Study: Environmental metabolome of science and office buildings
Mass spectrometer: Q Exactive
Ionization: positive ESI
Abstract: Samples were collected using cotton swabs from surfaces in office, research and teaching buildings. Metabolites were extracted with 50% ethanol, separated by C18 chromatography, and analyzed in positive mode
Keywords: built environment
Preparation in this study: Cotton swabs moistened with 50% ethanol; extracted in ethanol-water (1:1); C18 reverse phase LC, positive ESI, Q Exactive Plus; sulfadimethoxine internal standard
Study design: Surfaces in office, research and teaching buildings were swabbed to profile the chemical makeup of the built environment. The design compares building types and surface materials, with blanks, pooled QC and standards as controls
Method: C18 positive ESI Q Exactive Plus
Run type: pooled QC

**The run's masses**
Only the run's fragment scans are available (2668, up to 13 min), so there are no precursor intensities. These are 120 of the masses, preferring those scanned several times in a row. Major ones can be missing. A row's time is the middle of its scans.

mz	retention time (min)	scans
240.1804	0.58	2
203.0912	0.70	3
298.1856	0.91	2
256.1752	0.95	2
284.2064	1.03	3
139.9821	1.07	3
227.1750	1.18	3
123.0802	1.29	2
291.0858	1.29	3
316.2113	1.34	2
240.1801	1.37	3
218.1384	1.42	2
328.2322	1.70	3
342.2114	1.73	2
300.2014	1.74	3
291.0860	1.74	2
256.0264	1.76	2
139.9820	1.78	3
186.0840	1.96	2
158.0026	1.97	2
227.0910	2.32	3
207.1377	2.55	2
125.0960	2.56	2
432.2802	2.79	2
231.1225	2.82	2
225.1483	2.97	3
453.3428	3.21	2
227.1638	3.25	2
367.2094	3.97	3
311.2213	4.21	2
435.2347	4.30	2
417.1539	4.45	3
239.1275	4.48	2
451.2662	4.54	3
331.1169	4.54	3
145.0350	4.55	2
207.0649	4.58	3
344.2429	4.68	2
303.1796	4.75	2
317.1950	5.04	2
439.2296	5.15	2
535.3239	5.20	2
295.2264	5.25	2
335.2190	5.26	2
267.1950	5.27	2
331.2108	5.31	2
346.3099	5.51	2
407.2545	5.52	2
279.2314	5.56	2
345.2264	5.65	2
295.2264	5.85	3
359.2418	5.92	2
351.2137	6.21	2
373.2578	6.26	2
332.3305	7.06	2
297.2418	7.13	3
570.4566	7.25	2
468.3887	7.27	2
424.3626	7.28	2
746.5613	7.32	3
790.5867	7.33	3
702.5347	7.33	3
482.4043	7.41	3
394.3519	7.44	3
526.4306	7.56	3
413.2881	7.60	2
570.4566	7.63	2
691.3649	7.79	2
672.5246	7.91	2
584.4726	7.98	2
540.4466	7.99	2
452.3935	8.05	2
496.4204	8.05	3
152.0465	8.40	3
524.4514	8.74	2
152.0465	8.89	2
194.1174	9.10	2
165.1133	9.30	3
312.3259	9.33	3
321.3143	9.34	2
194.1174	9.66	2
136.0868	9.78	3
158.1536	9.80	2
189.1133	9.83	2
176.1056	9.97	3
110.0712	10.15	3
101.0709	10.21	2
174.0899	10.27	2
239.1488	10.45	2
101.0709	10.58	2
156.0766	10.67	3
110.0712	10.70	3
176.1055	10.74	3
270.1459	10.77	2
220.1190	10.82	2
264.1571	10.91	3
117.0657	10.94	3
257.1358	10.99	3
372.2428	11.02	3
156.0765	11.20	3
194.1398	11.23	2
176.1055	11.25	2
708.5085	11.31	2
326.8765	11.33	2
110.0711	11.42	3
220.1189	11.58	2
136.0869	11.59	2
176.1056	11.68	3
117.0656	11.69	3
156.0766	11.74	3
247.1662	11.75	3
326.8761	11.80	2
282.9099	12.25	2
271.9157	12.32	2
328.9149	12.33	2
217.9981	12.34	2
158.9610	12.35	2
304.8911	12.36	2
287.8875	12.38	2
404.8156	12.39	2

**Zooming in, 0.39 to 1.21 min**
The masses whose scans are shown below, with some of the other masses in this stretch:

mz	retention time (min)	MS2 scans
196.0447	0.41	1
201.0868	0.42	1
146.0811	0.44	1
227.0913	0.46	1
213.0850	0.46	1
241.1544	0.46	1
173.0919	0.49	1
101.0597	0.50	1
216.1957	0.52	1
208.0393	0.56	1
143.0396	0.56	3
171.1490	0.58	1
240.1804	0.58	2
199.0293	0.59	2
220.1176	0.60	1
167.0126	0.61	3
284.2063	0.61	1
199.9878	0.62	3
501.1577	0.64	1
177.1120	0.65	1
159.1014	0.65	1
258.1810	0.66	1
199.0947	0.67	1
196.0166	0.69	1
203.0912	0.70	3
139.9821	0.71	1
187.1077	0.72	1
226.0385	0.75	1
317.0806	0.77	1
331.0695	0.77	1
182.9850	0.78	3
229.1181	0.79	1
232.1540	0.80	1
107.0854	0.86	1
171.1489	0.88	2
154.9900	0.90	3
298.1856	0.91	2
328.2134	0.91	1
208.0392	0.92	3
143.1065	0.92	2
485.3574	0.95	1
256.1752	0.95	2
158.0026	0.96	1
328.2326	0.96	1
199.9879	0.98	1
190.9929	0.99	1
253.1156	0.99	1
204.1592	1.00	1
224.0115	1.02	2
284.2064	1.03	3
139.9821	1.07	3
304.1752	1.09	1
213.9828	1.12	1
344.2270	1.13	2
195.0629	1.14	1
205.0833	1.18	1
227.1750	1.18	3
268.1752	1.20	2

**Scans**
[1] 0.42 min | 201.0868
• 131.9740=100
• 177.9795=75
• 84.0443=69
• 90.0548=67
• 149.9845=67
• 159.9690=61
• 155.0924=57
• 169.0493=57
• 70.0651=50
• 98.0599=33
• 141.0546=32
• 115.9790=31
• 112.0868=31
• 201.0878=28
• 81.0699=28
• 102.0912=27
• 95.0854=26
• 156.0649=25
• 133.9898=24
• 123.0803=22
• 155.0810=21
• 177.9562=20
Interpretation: Tentative composition C8H13N2O4+. Another ion of the same compound would help confirm this.

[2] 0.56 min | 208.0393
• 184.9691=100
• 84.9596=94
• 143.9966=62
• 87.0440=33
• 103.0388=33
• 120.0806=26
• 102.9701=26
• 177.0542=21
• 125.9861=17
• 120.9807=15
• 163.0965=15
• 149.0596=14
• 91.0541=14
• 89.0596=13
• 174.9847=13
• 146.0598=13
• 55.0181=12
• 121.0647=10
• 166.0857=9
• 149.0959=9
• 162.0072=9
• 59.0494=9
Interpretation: Fragments with one fitting formula: 103.0388 C4H7O3+, 89.0596 C4H9O2+, 87.0440 C4H7O2+, 59.0494 C3H7O+, 55.0181 C3H3O+. Formula: undetermined. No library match.

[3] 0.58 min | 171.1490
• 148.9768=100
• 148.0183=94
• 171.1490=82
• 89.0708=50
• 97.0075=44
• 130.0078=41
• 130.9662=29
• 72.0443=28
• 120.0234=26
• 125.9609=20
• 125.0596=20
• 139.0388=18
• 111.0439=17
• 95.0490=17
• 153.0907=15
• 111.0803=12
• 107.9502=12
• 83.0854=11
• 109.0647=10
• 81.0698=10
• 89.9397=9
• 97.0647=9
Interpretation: The ion is C9H19N2O+. A better scan would help confirm this. Some main peaks are unassigned, so the spectrum may be mixed.

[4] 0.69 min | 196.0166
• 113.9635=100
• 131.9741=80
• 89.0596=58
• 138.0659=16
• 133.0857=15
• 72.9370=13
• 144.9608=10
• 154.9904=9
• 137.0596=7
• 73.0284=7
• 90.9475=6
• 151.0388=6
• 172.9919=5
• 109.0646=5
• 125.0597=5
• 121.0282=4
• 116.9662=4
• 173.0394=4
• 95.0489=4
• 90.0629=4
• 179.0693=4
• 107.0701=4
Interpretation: Probably not a sample metabolite as such: iron adduct ion, FeC6H10N3O+. (p = 0.52)

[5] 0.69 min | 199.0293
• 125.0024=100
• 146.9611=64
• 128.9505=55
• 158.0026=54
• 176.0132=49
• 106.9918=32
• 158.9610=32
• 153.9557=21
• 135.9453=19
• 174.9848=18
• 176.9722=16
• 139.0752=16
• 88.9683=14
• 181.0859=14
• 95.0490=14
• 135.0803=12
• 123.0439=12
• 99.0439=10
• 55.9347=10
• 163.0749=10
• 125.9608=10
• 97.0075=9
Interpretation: Fragments with one fitting formula: 123.0439 C7H7O2+. Formula: undetermined. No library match.

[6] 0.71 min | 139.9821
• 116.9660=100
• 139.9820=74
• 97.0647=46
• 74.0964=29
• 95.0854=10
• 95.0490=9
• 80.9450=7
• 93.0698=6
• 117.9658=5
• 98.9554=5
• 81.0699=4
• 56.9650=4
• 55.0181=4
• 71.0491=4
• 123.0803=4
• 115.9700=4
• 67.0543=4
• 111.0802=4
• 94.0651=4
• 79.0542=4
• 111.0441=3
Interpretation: Formula: undetermined. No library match.

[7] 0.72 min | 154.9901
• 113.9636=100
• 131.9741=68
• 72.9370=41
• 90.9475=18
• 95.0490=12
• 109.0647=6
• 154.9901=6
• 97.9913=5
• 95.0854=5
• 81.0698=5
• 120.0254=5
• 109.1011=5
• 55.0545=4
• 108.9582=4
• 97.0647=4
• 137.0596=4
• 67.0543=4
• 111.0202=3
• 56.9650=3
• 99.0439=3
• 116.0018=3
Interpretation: Reads as inorganic or metal-containing ion. (p = 0.80)

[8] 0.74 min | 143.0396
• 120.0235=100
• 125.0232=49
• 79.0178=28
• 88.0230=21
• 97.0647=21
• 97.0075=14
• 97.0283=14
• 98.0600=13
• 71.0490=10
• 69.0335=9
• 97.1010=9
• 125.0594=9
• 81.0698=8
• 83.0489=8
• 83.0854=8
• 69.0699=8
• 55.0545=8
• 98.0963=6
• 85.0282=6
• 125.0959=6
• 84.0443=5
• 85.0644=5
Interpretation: Fragments with one fitting formula: 98.0600 C5H8NO+, 97.0647 C6H9O+, 84.0443 C4H6NO+, 83.0489 C5H7O+, 81.0698 C6H9+, 71.0490 C4H7O+, 69.0699 C5H9+, 69.0335 C4H5O+. Formula: undetermined. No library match.

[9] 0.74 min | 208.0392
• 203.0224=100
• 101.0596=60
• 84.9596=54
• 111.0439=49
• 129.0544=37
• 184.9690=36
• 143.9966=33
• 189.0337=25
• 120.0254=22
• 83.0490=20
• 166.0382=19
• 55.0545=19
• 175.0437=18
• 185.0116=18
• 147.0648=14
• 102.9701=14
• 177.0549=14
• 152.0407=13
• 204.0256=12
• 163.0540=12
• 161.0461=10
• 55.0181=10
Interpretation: Fragments with one fitting formula: 147.0648 C6H11O4+, 129.0544 C6H9O3+, 55.0545 C4H7+, 55.0181 C3H3O+. Formula: undetermined. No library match.

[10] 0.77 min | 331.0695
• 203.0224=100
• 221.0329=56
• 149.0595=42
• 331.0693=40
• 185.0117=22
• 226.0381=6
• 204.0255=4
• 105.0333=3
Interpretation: Mass differences fit C6H10O4 to 185.0117. Candidate ion formulas, none certain: C11H15N4O6S+ 0.22. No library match.

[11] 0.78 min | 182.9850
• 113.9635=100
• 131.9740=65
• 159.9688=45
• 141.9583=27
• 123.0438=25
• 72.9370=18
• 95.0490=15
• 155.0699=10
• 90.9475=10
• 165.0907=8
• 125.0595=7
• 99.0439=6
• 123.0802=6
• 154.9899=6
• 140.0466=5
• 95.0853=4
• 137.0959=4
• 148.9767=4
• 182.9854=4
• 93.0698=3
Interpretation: Probably not a sample metabolite as such: iron adduct ion, FeC5H7N2O2+. A better scan would help confirm this. (p = 0.86)

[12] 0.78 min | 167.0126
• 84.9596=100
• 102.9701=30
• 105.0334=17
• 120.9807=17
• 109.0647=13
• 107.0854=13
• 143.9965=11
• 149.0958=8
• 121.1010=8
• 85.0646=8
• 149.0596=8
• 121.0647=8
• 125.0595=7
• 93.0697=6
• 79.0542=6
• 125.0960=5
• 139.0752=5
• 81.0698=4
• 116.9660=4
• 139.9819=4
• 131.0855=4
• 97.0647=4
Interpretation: Reads as inorganic or metal-containing ion. A better scan would help confirm this. (p = 0.78)

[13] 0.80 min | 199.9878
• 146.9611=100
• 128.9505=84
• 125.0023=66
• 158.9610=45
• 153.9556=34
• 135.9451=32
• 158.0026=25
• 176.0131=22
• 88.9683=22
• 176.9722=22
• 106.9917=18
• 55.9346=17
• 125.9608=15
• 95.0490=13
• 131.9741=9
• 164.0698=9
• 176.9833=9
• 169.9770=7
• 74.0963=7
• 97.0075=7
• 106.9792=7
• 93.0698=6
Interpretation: Probably not a sample metabolite as such: iron adduct ion, FeC5H8N2O3+. (p = 0.95)

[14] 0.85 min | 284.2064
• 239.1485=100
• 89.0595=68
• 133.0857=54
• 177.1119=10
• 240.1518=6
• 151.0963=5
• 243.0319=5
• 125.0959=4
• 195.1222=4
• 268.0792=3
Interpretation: Tentatively 3,6,9,12,15-Pentaoxaheptadecan-1-ol, CCOCCOCCOCCOCCOCCO (C12H26O6, [M+NH4]+). (p = 0.55). Likely class: Organooxygen compounds.
Candidates for C12H26O6 [M+NH4]+, with the chance of each:
- 0.55 3,6,9,12,15-Pentaoxaheptadecan-1-ol, CCOCCOCCOCCOCCOCCO
- 0.45 not listed
Peak formulas, by exact mass:
- m/z 89.0595 C4H9O2+
- m/z 133.0857 C6H13O3+
- m/z 151.0963 C6H15O4+
- m/z 239.1485 C10H23O6+ (C2H7N lost)

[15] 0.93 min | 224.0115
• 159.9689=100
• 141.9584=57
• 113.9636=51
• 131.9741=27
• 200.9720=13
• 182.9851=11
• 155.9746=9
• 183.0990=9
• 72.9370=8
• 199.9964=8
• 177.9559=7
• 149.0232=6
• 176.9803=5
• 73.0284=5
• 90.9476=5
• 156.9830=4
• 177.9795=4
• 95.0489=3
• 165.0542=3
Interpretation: Probably not a sample metabolite as such: iron adduct ion, FeC7H10N3O2+. (p = 0.86)

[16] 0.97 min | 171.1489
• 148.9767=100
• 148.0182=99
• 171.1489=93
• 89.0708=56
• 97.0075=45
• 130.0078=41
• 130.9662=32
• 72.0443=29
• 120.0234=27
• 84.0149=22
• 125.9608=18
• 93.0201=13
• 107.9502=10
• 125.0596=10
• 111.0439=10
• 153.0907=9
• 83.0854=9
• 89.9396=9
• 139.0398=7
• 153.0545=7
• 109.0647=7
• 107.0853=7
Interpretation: Tentative composition C9H19N2O+. A better scan would help confirm this. Some main peaks are unassigned, so the spectrum may be mixed.

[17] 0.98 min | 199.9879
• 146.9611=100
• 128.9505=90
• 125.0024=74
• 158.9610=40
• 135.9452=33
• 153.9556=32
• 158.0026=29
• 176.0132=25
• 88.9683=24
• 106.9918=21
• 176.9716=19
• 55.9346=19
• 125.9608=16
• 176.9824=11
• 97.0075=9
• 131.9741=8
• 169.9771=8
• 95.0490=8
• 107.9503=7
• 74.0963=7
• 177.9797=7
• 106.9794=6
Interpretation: Probably not a sample metabolite as such: iron adduct ion, FeC5H8N2O3+. (p = 0.95)

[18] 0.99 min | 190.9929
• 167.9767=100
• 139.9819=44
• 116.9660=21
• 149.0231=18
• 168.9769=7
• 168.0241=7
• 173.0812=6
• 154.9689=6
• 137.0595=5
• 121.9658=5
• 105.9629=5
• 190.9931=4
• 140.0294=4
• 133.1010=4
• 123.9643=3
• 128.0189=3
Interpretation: Reads as inorganic or metal-containing ion. (p = 0.80)

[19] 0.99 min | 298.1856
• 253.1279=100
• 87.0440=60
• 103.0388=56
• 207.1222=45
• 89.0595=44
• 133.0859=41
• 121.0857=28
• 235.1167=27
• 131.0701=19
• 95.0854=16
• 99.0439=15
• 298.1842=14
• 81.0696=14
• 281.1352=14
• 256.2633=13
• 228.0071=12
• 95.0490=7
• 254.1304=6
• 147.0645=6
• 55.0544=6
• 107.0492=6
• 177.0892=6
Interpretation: Tentative composition C12H28NO7+. (p = 0.59).
Peak formulas, by exact mass:
- m/z 55.0544 C4H7+
- m/z 81.0696 C6H9+
- m/z 87.0440 C4H7O2+
- m/z 89.0595 C4H9O2+
- m/z 95.0490 C6H7O+
- m/z 95.0854 C7H11+
- m/z 99.0439 C5H7O2+
- m/z 103.0388 C4H7O3+
- m/z 107.0492 C7H7O+
- m/z 121.0857 C5H13O3+
- m/z 131.0701 C6H11O3+
- m/z 133.0859 C6H13O3+
- m/z 147.0645 C6H11O4+
- m/z 207.1222 C9H19O5+ (C3H9NO2 lost)
- m/z 235.1167 C10H19O6+
- m/z 253.1279 C10H21O7+ (C2H7N lost)
- m/z 298.1842 precursor

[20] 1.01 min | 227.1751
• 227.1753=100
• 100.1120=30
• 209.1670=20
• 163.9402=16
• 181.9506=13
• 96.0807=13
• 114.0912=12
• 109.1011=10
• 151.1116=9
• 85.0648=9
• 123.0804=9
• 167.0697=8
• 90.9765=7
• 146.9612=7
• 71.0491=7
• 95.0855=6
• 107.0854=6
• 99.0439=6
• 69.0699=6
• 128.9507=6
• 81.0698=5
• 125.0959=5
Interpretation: Tentative composition C12H23N2O2+. (p = 0.79).
Peak formulas, by exact mass:
- m/z 69.0699 C5H9+
- m/z 71.0491 C4H7O+
- m/z 81.0698 C6H9+
- m/z 85.0648 C5H9O+
- m/z 95.0855 C7H11+
- m/z 96.0807 C6H10N+
- m/z 99.0439 C5H7O2+
- m/z 100.1120 C6H14N+
- m/z 107.0854 C8H11+
- m/z 109.1011 C8H13+
- m/z 114.0912 C6H12NO+
- m/z 123.0804 C8H11O+
- m/z 125.0959 C8H13O+
- m/z 151.1116 C10H15O+ (C2H8N2O lost)
- m/z 227.1753 precursor

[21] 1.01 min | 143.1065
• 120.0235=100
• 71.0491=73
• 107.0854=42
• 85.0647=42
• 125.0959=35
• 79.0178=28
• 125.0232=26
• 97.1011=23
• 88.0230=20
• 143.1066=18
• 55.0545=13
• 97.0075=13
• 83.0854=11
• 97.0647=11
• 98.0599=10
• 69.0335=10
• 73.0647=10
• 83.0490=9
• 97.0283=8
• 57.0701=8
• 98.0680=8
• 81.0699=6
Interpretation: The ion is C8H15O2+. (p = 1.00).
Peak formulas, by exact mass:
- m/z 55.0545 C4H7+ (C4H8O2 lost)
- m/z 57.0701 C4H9+ (C4H6O2 lost)
- m/z 69.0335 C4H5O+ (C4H10O lost)
- m/z 71.0491 C4H7O+ (C4H8O lost)
- m/z 73.0647 C4H9O+ (C4H6O lost)
- m/z 81.0699 C6H9+ (C2H6O2 lost)
- m/z 83.0490 C5H7O+ (C3H8O lost)
- m/z 83.0854 C6H11+ (C2H4O2 lost)
- m/z 85.0647 C5H9O+ (C3H6O lost)
- m/z 97.0647 C6H9O+ (C2H6O lost)
- m/z 97.1011 C7H13+ (CH2O2 lost)
- m/z 107.0854 C8H11+ (2 H2O lost)
- m/z 125.0959 C8H13O+ (H2O lost)
- m/z 143.1066 precursor

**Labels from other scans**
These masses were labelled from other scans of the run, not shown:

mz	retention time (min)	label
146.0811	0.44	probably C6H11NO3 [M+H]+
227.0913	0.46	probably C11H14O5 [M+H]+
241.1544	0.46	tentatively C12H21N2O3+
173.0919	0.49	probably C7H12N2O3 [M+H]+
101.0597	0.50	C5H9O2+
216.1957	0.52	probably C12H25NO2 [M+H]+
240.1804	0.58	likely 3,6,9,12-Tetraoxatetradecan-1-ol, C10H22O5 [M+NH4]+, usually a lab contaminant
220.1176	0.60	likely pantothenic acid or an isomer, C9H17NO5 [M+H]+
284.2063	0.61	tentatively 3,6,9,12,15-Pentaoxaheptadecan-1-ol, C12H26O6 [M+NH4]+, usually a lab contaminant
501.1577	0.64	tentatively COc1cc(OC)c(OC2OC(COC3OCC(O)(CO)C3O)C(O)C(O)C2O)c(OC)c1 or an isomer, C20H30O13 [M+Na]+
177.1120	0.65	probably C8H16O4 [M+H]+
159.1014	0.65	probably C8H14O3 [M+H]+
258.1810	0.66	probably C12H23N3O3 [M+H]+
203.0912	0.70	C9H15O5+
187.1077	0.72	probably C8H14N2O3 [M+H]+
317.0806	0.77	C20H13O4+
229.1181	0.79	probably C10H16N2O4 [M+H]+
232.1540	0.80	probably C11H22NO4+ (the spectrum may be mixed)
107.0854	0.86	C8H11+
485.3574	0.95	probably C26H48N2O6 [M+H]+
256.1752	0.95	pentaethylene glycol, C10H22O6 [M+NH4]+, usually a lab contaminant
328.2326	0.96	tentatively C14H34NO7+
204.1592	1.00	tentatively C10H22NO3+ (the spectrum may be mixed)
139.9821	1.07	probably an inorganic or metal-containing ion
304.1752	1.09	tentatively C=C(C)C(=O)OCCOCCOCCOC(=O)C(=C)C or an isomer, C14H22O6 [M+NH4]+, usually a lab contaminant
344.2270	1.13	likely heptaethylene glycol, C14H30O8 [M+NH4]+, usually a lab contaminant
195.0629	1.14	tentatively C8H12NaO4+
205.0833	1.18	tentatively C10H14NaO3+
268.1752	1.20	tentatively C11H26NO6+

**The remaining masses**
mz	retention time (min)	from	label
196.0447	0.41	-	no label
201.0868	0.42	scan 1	tentatively C8H13N2O4+
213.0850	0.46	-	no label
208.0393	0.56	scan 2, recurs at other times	no label (perhaps background, or a peak's tail)
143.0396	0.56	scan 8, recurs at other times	no label (perhaps background, or a peak's tail)
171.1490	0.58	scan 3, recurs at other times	probably C9H19N2O+ (the spectrum may be mixed) (perhaps background, or a peak's tail)
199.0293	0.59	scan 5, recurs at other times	no label (perhaps background, or a peak's tail)
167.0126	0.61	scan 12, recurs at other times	probably an inorganic or metal-containing ion (perhaps background, or a peak's tail)
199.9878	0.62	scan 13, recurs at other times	probably an iron adduct ion (perhaps background, or a peak's tail)
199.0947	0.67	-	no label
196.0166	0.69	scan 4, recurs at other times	probably an iron adduct ion (perhaps background, or a peak's tail)
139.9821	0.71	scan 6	no label
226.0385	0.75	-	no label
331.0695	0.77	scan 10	no label
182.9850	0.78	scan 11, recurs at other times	probably an iron adduct ion (perhaps background, or a peak's tail)
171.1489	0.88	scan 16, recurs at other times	tentatively C9H19N2O+ (the spectrum may be mixed) (perhaps background, or a peak's tail)
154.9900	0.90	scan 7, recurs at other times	probably an inorganic or metal-containing ion (perhaps background, or a peak's tail)
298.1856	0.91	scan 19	tentatively C12H28NO7+
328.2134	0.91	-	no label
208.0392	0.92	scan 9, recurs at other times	no label (perhaps background, or a peak's tail)
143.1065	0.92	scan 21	C8H15O2+
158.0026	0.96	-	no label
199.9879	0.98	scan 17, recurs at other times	probably an iron adduct ion (perhaps background, or a peak's tail)
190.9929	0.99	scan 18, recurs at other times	probably an inorganic or metal-containing ion (perhaps background, or a peak's tail)
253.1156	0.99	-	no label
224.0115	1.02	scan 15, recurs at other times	probably an iron adduct ion (perhaps background, or a peak's tail)
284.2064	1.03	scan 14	tentatively 3,6,9,12,15-Pentaoxaheptadecan-1-ol, C12H26O6 [M+NH4]+, usually a lab contaminant
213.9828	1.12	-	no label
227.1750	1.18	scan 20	tentatively C12H23N2O2+